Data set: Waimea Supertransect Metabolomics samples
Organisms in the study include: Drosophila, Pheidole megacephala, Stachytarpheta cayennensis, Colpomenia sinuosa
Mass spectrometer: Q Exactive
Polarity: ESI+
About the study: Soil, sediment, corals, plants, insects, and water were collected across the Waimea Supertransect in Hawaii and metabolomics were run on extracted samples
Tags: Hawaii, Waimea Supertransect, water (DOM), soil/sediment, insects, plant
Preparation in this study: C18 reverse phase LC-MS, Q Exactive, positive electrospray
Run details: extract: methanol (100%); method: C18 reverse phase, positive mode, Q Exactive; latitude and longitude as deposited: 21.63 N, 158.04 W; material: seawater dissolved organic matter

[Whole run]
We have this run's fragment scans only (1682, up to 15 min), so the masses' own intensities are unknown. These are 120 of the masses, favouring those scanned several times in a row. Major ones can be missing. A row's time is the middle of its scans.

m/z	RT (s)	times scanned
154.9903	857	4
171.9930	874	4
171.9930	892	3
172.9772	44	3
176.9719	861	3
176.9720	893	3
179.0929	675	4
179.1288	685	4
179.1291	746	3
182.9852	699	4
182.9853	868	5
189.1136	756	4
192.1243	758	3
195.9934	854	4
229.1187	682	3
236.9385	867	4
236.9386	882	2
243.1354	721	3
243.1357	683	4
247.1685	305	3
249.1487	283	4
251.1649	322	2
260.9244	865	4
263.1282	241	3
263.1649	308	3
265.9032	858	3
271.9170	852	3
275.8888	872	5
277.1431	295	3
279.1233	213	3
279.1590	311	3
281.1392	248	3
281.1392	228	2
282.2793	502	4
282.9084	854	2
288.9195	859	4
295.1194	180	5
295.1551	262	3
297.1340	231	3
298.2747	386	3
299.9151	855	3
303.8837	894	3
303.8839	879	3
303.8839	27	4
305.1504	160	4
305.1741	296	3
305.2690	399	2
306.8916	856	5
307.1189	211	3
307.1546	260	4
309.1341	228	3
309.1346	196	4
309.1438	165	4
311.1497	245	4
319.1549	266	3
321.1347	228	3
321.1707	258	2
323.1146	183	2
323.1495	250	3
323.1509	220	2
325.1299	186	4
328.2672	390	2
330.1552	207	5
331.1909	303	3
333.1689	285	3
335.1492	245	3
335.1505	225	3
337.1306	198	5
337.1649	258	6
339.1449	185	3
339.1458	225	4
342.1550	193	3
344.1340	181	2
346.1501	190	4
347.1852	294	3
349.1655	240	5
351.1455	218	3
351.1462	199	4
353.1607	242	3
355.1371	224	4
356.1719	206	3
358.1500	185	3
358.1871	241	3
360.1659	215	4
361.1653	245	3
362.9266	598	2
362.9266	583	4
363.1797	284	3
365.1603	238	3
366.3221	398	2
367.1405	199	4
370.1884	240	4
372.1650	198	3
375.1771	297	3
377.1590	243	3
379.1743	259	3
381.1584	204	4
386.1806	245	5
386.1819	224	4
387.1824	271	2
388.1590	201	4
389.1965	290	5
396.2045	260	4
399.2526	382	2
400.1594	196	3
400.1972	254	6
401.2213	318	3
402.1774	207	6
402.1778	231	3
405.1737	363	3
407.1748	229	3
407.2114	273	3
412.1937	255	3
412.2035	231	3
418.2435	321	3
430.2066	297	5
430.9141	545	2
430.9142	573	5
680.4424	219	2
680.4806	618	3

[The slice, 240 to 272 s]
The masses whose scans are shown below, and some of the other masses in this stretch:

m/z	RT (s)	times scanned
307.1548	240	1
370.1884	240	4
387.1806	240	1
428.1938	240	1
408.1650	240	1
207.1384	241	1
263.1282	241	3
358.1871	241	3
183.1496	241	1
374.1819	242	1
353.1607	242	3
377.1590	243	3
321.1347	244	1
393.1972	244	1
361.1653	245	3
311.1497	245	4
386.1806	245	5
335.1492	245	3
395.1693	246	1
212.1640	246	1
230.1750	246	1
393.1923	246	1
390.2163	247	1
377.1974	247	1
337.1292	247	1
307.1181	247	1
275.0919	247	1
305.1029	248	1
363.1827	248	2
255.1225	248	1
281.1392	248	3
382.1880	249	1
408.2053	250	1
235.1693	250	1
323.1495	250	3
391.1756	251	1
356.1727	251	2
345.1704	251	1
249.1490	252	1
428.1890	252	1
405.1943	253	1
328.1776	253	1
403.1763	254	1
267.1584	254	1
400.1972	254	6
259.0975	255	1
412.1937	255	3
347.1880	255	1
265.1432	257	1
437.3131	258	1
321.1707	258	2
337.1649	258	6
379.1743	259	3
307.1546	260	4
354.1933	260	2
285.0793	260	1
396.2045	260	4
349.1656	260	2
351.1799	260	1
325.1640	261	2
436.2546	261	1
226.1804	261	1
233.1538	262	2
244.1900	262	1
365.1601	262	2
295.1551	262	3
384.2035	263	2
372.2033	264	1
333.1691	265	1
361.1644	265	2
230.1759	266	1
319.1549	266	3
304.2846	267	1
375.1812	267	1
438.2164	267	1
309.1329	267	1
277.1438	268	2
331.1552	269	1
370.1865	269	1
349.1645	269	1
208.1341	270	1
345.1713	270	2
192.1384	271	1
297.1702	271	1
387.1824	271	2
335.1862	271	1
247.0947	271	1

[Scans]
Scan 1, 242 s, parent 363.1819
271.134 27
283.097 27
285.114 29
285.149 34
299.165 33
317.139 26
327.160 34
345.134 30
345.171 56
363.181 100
Likely formula C20H26O6 ([M+H]+, ion C20H27O6+).
Fragment ions: 271.134 = C17H19O3+ (loss of C3H8O3); 283.097 = C17H15O4+; 285.114 = C17H17O4+; 285.149 = C18H21O3+ (loss of C2H6O3); 299.165 = C19H23O3+ (loss of CH2O2 + H2O); 317.139 = C18H21O5+ (loss of C2H6O); 327.160 = C20H23O4+ (loss of 2 H2O); 345.171 = C20H25O5+ (loss of H2O); 363.181 = precursor

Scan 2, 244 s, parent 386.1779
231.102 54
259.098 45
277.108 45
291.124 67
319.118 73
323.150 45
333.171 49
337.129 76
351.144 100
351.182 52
Tentative composition C16H29NNaO8+. Another ion of the same compound would help confirm this.
Fragment ions: 231.102 = C14H15O3+; 259.098 = C15H15O4+; 277.108 = C15H17O5+; 291.124 = C16H19O5+

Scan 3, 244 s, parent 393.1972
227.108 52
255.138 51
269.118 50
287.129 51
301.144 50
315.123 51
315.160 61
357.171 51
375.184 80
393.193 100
Likely metal adduct ion.

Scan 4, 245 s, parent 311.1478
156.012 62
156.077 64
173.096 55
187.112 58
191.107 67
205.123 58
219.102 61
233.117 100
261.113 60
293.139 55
Possibly a dimer of the ion at 156.077. Neutral losses: H2O to 293.139. Small ions: 156.077 C6H10N3O2+. No formula scored well. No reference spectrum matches.

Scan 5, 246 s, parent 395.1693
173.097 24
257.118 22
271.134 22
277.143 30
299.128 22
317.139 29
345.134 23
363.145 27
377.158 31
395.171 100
Tentative composition C20H27O8+.
Fragment ions: 173.097 = C12H13O+; 257.118 = C16H17O3+; 271.134 = C17H19O3+; 299.128 = C18H19O4+; 317.139 = C18H21O5+ (loss of C2H6O3); 345.134 = C19H21O6+; 363.145 = C19H23O7+ (loss of CH4O); 395.171 = precursor

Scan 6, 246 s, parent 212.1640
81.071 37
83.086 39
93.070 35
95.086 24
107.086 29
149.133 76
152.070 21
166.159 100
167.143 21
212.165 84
Composition C12H22NO2+; not identified further.
Fragment ions: 81.071 = C6H9+; 83.086 = C6H11+; 93.070 = C7H9+; 95.086 = C7H11+; 107.086 = C8H11+; 149.133 = C11H17+ (loss of CH5NO2); 166.159 = C11H20N+ (loss of CH2O2); 167.143 = C11H19O+ (loss of CH3NO); 212.165 = precursor

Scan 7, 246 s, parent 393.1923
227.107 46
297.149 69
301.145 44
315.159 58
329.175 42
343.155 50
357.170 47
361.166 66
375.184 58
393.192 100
Likely formula C21H28O7 ([M+H]+, ion C21H29O7+).
Fragment ions: 227.107 = C15H15O2+; 297.149 = C19H21O3+; 301.145 = C18H21O4+ (loss of C3H8O3); 315.159 = C19H23O4+ (loss of C2H6O3); 329.175 = C20H25O4+ (loss of CH2O2 + H2O); 343.155 = C20H23O5+; 357.170 = C21H25O5+ (loss of 2 H2O); 361.166 = C20H25O6+ (loss of CH4O); 375.184 = C21H27O6+ (loss of H2O); 393.192 = precursor

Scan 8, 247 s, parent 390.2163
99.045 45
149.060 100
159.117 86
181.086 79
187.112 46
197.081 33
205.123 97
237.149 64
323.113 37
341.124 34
Small ions: 159.117 C12H15+, 99.045 C5H7O2+. No formula scored well. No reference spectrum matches.

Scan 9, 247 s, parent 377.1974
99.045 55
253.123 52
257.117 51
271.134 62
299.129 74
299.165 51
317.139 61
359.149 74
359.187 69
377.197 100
Tentative composition C21H29O6+.
Candidates for C21H28O6 [M+H]+, with the chance of each: picrasin B, COC1=C(C)C2CC(=O)OC3CC4C(C)CC(O)C(=O)C4(C)C(C1=O)C32C (0.20); something else (0.80)
Fragment ions: 99.045 = C5H7O2+; 271.134 = C17H19O3+; 299.129 = C18H19O4+; 299.165 = C19H23O3+ (loss of C2H6O3); 317.139 = C18H21O5+ (loss of C3H8O); 359.187 = C21H27O5+ (loss of H2O); 377.197 = precursor

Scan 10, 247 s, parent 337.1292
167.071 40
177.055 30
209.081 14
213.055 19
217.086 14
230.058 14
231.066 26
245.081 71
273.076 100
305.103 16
Likely formula C17H20O7 ([M+H]+, ion C17H21O7+).
Fragment ions: 167.071 = C9H11O3+; 177.055 = C10H9O3+; 209.081 = C11H13O4+; 217.086 = C13H13O3+; 230.058 = C13H10O4+•; 231.066 = C13H11O4+; 245.081 = C14H13O4+ (loss of C3H8O3); 273.076 = C15H13O5+; 305.103 = C16H17O6+ (loss of CH4O)

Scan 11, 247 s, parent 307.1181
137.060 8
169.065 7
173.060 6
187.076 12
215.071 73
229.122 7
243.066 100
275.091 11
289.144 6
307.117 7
Composition C16H19O6+; not identified further.
Fragment ions: 137.060 = C8H9O2+; 169.065 = C12H9O+; 173.060 = C11H9O2+; 187.076 = C12H11O2+; 215.071 = C13H11O3+ (loss of C3H8O3); 229.122 = C15H17O2+ (loss of CH2O4); 243.066 = C14H11O4+; 275.091 = C15H15O5+ (loss of CH4O); 307.117 = precursor

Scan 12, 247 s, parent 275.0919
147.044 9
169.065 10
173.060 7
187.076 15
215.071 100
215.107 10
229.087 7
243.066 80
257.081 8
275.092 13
Composition C15H15O5+; not identified further.
Fragment ions: 147.044 = C9H7O2+; 169.065 = C12H9O+; 173.060 = C11H9O2+; 187.076 = C12H11O2+ (loss of C3H4O3); 215.071 = C13H11O3+ (loss of C2H4O2); 229.087 = C14H13O3+ (loss of CH2O2); 243.066 = C14H11O4+ (loss of CH4O); 257.081 = C15H13O4+ (loss of H2O); 275.092 = precursor

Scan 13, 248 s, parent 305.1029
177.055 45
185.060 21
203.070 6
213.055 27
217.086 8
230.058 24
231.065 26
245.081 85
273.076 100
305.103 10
Composition C16H17O6+; not identified further.
Fragment ions: 177.055 = C10H9O3+; 185.060 = C12H9O2+; 203.070 = C12H11O3+; 213.055 = C13H9O3+ (loss of C3H8O3); 217.086 = C13H13O3+ (loss of C3H4O3); 230.058 = C13H10O4+•; 231.065 = C13H11O4+ (loss of C3H6O2); 245.081 = C14H13O4+ (loss of C2H4O2); 273.076 = C15H13O5+ (loss of CH4O); 305.103 = precursor

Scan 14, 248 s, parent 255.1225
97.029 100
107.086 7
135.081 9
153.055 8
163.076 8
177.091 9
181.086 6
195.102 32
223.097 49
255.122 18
Composition C13H19O5+; not identified further.
Fragment ions: 97.029 = C5H5O2+; 107.086 = C8H11+; 135.081 = C9H11O+; 153.055 = C8H9O3+; 163.076 = C10H11O2+ (loss of C3H8O3); 177.091 = C11H13O2+ (loss of C2H6O3); 181.086 = C10H13O3+ (loss of C3H6O2); 195.102 = C11H15O3+ (loss of C2H4O2); 223.097 = C12H15O4+ (loss of CH4O); 255.122 = precursor

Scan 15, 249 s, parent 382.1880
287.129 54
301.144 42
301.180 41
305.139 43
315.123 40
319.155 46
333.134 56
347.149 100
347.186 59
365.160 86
Likely formula C19H24O7 ([M+NH4]+, ion C19H28NO7+).
Fragment ions: 287.129 = C17H19O4+; 301.144 = C18H21O4+; 305.139 = C17H21O5+ (loss of C2H7NO2); 315.123 = C18H19O5+; 319.155 = C18H23O5+ (loss of CH5NO2); 333.134 = C18H21O6+; 347.149 = C19H23O6+ (loss of H2O + NH3); 365.160 = C19H25O7+ (loss of NH3)

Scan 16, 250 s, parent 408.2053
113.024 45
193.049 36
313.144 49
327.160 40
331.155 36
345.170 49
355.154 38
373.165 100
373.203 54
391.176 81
Small ions: 113.024 C5H5O3+. No formula scored well. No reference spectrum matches.

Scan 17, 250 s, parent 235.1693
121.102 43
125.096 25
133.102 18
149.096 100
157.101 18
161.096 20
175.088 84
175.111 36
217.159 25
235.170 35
Composition C15H23O2+; not identified further.
Fragment ions: 121.102 = C9H13+; 125.096 = C8H13O+; 133.102 = C10H13+; 149.096 = C10H13O+ (loss of C5H10O); 157.101 = C12H13+; 161.096 = C11H13O+ (loss of C4H10O); 217.159 = C15H21O+ (loss of H2O); 235.170 = precursor

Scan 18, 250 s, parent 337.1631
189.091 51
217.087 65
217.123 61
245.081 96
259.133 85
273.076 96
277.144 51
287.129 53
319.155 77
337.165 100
Composition C18H25O6+; not identified further. A better scan would help confirm this.
Fragment ions: 189.091 = C12H13O2+; 217.087 = C13H13O3+; 217.123 = C14H17O2+; 259.133 = C16H19O3+ (loss of C2H6O3); 277.144 = C16H21O4+ (loss of C2H4O2); 287.129 = C17H19O4+; 319.155 = C18H23O5+ (loss of H2O); 337.165 = precursor

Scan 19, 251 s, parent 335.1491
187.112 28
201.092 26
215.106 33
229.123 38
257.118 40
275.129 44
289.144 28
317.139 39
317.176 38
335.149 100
Composition C18H23O6+; not identified further.
Fragment ions: 187.112 = C13H15O+; 201.092 = C13H13O2+; 229.123 = C15H17O2+; 257.118 = C16H17O3+ (loss of C2H6O3); 275.129 = C16H19O4+ (loss of C2H4O2); 289.144 = C17H21O4+ (loss of CH2O2); 317.139 = C18H21O5+ (loss of H2O); 335.149 = precursor

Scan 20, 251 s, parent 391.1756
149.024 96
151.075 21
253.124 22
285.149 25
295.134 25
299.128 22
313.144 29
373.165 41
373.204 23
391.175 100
Composition C21H27O7+; not identified further.
Fragment ions: 149.024 = C8H5O3+; 151.075 = C9H11O2+; 253.124 = C17H17O2+; 285.149 = C18H21O3+; 295.134 = C19H19O3+; 299.128 = C18H19O4+ (loss of C3H8O3); 313.144 = C19H21O4+ (loss of C2H6O3); 373.165 = C21H25O6+ (loss of H2O); 391.175 = precursor

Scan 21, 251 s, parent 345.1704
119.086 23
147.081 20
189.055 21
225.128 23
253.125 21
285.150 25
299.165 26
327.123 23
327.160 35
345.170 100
Appears at about the same time as scan 1, and together they fit one molecule, C20H26O6, as [M+H]+ there and [M+H-H2O]+ here. That would make the ion C20H25O5+.
Fragment ions: 119.086 = C9H11+; 147.081 = C10H11O+; 189.055 = C11H9O3+; 225.128 = C16H17O+; 253.125 = C17H17O2+ (loss of C3H8O3); 285.150 = C18H21O3+ (loss of C2H4O2); 299.165 = C19H23O3+ (loss of CH2O2); 327.160 = C20H23O4+ (loss of H2O); 345.170 = precursor

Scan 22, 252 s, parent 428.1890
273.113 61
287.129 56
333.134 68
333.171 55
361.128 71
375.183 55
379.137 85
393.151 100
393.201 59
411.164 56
Likely metal adduct ion.

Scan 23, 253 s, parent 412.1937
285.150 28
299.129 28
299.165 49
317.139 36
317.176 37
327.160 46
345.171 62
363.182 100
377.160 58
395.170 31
Neutral losses: NH3 to 395.170. No formula scored well. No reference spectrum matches.

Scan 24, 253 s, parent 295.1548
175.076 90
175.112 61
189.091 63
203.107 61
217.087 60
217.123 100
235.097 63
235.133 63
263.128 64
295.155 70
Likely formula C16H22O5 ([M+H]+, ion C16H23O5+).
Fragment ions: 175.076 = C11H11O2+; 175.112 = C12H15O+; 189.091 = C12H13O2+; 203.107 = C13H15O2+ (loss of C3H8O3); 217.087 = C13H13O3+; 217.123 = C14H17O2+ (loss of C2H6O3); 235.097 = C13H15O4+ (loss of C3H8O); 235.133 = C14H19O3+ (loss of C2H4O2); 263.128 = C15H19O4+ (loss of CH4O); 295.155 = precursor

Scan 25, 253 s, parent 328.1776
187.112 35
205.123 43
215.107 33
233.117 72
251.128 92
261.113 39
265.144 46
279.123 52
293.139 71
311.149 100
Likely formula C16H22O6 ([M+NH4]+, ion C16H26NO6+).
Fragment ions: 187.112 = C13H15O+; 205.123 = C13H17O2+; 215.107 = C14H15O2+; 233.117 = C14H17O3+; 251.128 = C14H19O4+ (loss of C2H7NO2); 261.113 = C15H17O4+; 265.144 = C15H21O4+ (loss of CH5NO2); 279.123 = C15H19O5+; 293.139 = C16H21O5+ (loss of H2O + NH3); 311.149 = C16H23O6+ (loss of NH3)

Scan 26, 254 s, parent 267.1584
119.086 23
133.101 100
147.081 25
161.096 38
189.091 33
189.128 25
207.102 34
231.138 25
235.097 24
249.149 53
Composition C15H23O4+; not identified further.
Fragment ions: 119.086 = C9H11+; 133.101 = C10H13+; 147.081 = C10H11O+; 161.096 = C11H13O+; 189.091 = C12H13O2+; 189.128 = C13H17O+ (loss of C2H6O3); 207.102 = C12H15O3+ (loss of C3H8O); 231.138 = C15H19O2+ (loss of 2 H2O); 249.149 = C15H21O3+ (loss of H2O)

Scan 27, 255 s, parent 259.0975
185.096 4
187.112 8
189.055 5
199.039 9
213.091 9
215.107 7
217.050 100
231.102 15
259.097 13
Composition C15H15O4+; not identified further.
Fragment ions: 185.096 = C13H13O+ (loss of C2H2O3); 187.112 = C13H15O+ (loss of C2O3); 189.055 = C11H9O3+ (loss of C4H6O); 199.039 = C12H7O3+ (loss of C3H8O); 213.091 = C14H13O2+ (loss of CH2O2); 215.107 = C14H15O2+ (loss of CO2); 217.050 = C12H9O4+ (loss of C3H6); 231.102 = C14H15O3+ (loss of CO); 259.097 = precursor

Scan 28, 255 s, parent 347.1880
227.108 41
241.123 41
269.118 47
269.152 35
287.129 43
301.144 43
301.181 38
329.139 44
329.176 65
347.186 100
Composition C20H27O5+; not identified further.
Fragment ions: 227.108 = C15H15O2+; 241.123 = C16H17O2+; 269.118 = C17H17O3+; 287.129 = C17H19O4+ (loss of C3H8O); 301.144 = C18H21O4+ (loss of C2H6O); 301.181 = C19H25O3+ (loss of CH2O2); 329.176 = C20H25O4+ (loss of H2O); 347.186 = precursor

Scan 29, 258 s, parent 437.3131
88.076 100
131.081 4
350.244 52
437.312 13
Likely formula C23H40N4O4 ([M+H]+, ion C23H41N4O4+).
Candidates for C23H40N4O4 [M+H]+, with the chance of each: O=C(NC1CCC(CC2CCC(NC(=O)N3CCOCC3)CC2)CC1)N1CCOCC1 (in silico) (0.22); something else (0.78)
Fragment ions: 88.076 = C4H10NO+; 131.081 = C5H11N2O2+; 350.244 = C19H32N3O3+ (loss of C4H9NO); 437.312 = precursor

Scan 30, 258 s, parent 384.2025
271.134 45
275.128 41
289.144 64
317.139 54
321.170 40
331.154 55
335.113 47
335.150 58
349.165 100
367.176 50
Likely formula C19H26O7 ([M+NH4]+, ion C19H30NO7+).
Fragment ions: 271.134 = C17H19O3+; 275.128 = C16H19O4+; 289.144 = C17H21O4+; 317.139 = C18H21O5+; 321.170 = C18H25O5+ (loss of CH5NO2); 331.154 = C19H23O5+ (loss of 2 H2O + NH3); 335.150 = C18H23O6+; 349.165 = C19H25O6+ (loss of H2O + NH3); 367.176 = C19H27O7+ (loss of NH3)

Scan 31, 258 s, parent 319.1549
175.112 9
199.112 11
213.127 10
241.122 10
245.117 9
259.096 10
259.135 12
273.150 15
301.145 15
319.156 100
Composition C18H23O5+; not identified further.
Fragment ions: 175.112 = C12H15O+; 199.112 = C14H15O+; 213.127 = C15H17O+; 241.122 = C16H17O2+ (loss of C2H6O3); 245.117 = C15H17O3+ (loss of C3H6O2); 259.096 = C15H15O4+ (loss of C3H8O); 259.135 = C16H19O3+ (loss of C2H4O2); 273.150 = C17H21O3+ (loss of CH2O2); 301.145 = C18H21O4+ (loss of H2O); 319.156 = precursor

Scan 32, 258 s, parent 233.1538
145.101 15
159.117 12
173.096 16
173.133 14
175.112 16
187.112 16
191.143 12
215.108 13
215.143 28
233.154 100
Composition C15H21O2+; not identified further.
Fragment ions: 145.101 = C11H13+ (loss of C4H8O2); 159.117 = C12H15+ (loss of C3H6O2); 173.096 = C12H13O+ (loss of C3H8O); 173.133 = C13H17+ (loss of C2H4O2); 175.112 = C12H15O+ (loss of C3H6O); 187.112 = C13H15O+ (loss of C2H6O); 191.143 = C13H19O+ (loss of C2H2O); 215.143 = C15H19O+ (loss of H2O); 233.154 = precursor

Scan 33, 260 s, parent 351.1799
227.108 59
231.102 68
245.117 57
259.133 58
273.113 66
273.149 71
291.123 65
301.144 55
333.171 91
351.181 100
Likely formula C19H26O6 ([M+H]+, ion C19H27O6+).
Fragment ions: 231.102 = C14H15O3+; 245.117 = C15H17O3+; 259.133 = C16H19O3+ (loss of C3H8O3); 273.113 = C16H17O4+; 273.149 = C17H21O3+ (loss of C2H6O3); 291.123 = C16H19O5+ (loss of C3H8O); 301.144 = C18H21O4+; 333.171 = C19H25O5+ (loss of H2O); 351.181 = precursor

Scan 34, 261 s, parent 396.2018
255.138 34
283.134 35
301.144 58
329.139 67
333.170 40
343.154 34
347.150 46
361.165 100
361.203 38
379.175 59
Likely formula C20H26O7 ([M+NH4]+, ion C20H30NO7+).
Fragment ions: 255.138 = C17H19O2+; 283.134 = C18H19O3+; 301.144 = C18H21O4+; 329.139 = C19H21O5+; 333.170 = C19H25O5+ (loss of CH5NO2); 343.154 = C20H23O5+ (loss of 2 H2O + NH3); 347.150 = C19H23O6+; 361.165 = C20H25O6+ (loss of H2O + NH3); 379.175 = C20H27O7+ (loss of NH3)

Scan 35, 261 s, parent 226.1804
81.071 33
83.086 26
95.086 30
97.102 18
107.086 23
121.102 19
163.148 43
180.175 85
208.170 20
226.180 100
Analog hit: Brassylic acid | O=C(O)CCCCCCCCCCCC(=O)O | [M+H-H2O]+ | delta -0.9840 | +HN -O. Ion formula C13H24NO2+. The scaffold is a hypothesis.
Fragment ions: 81.071 = C6H9+; 83.086 = C6H11+; 95.086 = C7H11+; 97.102 = C7H13+; 107.086 = C8H11+; 121.102 = C9H13+; 163.148 = C12H19+ (loss of CH5NO2); 180.175 = C12H22N+ (loss of CH2O2); 208.170 = C13H22NO+ (loss of H2O); 226.180 = precursor

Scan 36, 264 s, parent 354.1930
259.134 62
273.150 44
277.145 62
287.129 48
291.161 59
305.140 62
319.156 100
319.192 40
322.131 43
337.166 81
Composition C18H28NO6+; not identified further.
Fragment ions: 259.134 = C16H19O3+; 273.150 = C17H21O3+; 277.145 = C16H21O4+ (loss of C2H7NO2); 287.129 = C17H19O4+; 291.161 = C17H23O4+ (loss of CH5NO2); 305.140 = C17H21O5+; 319.156 = C18H23O5+ (loss of H2O + NH3); 337.166 = C18H25O6+ (loss of NH3)

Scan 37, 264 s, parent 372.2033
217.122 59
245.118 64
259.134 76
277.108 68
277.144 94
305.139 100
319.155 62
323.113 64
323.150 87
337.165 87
Likely formula C18H26O7 ([M+NH4]+, ion C18H30NO7+).
Fragment ions: 245.118 = C15H17O3+; 259.134 = C16H19O3+; 277.108 = C15H17O5+; 277.144 = C16H21O4+; 305.139 = C17H21O5+; 319.155 = C18H23O5+ (loss of 2 H2O + NH3); 323.150 = C17H23O6+; 337.165 = C18H25O6+ (loss of H2O + NH3)

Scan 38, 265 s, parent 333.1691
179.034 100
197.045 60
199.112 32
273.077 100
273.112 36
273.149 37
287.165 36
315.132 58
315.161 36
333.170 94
Comes out with scan 33, and together they fit one molecule, C19H26O6, as [M+H]+ there and [M+H-H2O]+ here. That would make the ion C19H25O5+.
Fragment ions: 179.034 = C9H7O4+; 197.045 = C9H9O5+; 199.112 = C14H15O+; 273.112 = C16H17O4+ (loss of C3H8O); 273.149 = C17H21O3+ (loss of C2H4O2); 287.165 = C18H23O3+ (loss of CH2O2); 315.161 = C19H23O4+ (loss of H2O); 333.170 = precursor

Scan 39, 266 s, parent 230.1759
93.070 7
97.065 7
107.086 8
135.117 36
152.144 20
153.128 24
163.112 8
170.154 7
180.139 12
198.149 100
Likely formula C12H23NO3 ([M+H]+, ion C12H24NO3+).
Fragment ions: 93.070 = C7H9+; 97.065 = C6H9O+; 107.086 = C8H11+; 135.117 = C10H15+; 152.144 = C10H18N+ (loss of C2H6O3); 153.128 = C10H17O+ (loss of C2H7NO2); 163.112 = C11H15O+; 170.154 = C10H20NO+ (loss of C2H4O2); 180.139 = C11H18NO+; 198.149 = C11H20NO2+ (loss of CH4O)

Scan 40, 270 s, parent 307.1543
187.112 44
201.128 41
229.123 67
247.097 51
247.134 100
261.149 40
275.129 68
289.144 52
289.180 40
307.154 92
Composition C17H23O5+; not identified further.
Fragment ions: 187.112 = C13H15O+; 201.128 = C14H17O+; 229.123 = C15H17O2+ (loss of C2H6O3); 247.097 = C14H15O4+ (loss of C3H8O); 247.134 = C15H19O3+ (loss of C2H4O2); 261.149 = C16H21O3+ (loss of CH2O2); 275.129 = C16H19O4+ (loss of CH4O); 289.144 = C17H21O4+ (loss of H2O); 307.154 = precursor

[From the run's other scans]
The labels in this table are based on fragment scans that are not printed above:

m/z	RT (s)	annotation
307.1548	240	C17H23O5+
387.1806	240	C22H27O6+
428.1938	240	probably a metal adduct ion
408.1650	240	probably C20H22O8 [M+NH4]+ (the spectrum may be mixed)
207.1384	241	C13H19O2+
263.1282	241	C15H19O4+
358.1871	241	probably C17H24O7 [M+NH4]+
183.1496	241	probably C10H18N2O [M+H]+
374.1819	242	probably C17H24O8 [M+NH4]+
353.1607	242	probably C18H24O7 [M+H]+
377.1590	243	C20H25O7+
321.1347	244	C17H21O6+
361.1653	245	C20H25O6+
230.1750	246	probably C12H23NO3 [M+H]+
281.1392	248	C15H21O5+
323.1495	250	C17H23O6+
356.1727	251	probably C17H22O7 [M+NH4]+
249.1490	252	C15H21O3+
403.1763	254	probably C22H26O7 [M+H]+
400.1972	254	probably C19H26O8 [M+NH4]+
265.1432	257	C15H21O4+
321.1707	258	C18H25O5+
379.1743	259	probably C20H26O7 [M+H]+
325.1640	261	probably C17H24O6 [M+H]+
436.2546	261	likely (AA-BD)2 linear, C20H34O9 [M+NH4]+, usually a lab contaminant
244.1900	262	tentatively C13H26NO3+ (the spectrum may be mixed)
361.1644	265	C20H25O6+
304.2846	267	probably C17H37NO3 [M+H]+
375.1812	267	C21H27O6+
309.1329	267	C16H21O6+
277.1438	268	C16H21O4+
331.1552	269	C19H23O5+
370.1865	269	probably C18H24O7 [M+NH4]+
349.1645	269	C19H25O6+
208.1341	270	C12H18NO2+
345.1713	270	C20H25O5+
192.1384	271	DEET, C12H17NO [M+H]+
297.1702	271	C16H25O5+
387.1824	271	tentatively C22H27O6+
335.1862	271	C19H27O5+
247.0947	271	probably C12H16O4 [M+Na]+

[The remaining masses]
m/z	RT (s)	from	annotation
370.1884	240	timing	probably [M+NH4]+ of the molecule that gives 353.1607 (C18H24O7)
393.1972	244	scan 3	probably a metal adduct ion
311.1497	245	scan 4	not assigned
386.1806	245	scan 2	tentatively C16H29NNaO8+
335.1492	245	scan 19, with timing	probably [M+H-H2O]+ of the molecule that gives 353.1607 (C18H24O7)
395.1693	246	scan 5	tentatively C20H27O8+
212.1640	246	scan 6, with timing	probably [M+H-H2O]+ of the molecule that gives 230.1750 (C12H23NO3)
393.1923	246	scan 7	probably C21H28O7 [M+H]+
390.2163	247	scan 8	not assigned
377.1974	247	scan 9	tentatively C21H29O6+
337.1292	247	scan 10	probably C17H20O7 [M+H]+
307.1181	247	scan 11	C16H19O6+
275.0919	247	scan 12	C15H15O5+
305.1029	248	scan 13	C16H17O6+
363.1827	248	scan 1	probably C20H26O6 [M+H]+
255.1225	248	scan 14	C13H19O5+
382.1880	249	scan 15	probably C19H24O7 [M+NH4]+
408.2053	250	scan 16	not assigned
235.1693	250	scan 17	C15H23O2+
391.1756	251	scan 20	C21H27O7+
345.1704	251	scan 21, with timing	probably [M+H-H2O]+ of the molecule that gives 363.1827 (C20H26O6)
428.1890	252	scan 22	probably a metal adduct ion
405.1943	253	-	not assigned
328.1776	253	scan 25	probably C16H22O6 [M+NH4]+
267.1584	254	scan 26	C15H23O4+
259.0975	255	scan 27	C15H15O4+
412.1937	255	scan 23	not assigned
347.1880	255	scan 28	C20H27O5+
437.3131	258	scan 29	probably C23H40N4O4 [M+H]+
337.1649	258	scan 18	probably C18H25O6+
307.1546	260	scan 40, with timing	probably [M+H-H2O]+ of the molecule that gives 325.1640 (C17H24O6)
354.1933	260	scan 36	C18H28NO6+
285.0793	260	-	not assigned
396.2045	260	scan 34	probably C20H26O7 [M+NH4]+
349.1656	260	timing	probably [M+H-H2O]+ of the molecule that gives 384.2035 (C19H26O7)
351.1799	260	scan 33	probably C19H26O6 [M+H]+
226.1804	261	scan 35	C13H24NO2+
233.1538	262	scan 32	C15H21O2+
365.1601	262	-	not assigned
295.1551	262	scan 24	probably C16H22O5 [M+H]+
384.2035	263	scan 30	probably C19H26O7 [M+NH4]+
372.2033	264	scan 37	probably C18H26O7 [M+NH4]+
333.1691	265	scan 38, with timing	probably [M+H-H2O]+ of the molecule that gives 351.1799 (C19H26O6)
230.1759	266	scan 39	probably C12H23NO3 [M+H]+
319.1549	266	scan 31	C18H23O5+
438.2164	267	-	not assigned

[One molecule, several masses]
- At 242 s, 3 masses probably come from one molecule, C18H24O7: 353.1607 [M+H]+, 370.1884 [M+NH4]+ and 335.1492 [M+H-H2O]+.
- At 246 s, 2 masses probably come from one molecule, C12H23NO3: 230.1750 [M+H]+ and 212.1640 [M+H-H2O]+.
- At 248 s, 2 masses probably come from one molecule, C20H26O6: 363.1827 [M+H]+ and 345.1704 [M+H-H2O]+.
- At 260 s, 2 masses probably come from one molecule, C19H26O6: 351.1799 [M+H]+ and 333.1691 [M+H-H2O]+.
- At 261 s, 2 masses probably come from one molecule, C17H24O6: 325.1640 [M+H]+ and 307.1546 [M+H-H2O]+.
- At 263 s, 2 masses probably come from one molecule, C19H26O7: 384.2035 [M+NH4]+ and 349.1656 [M+H-H2O]+.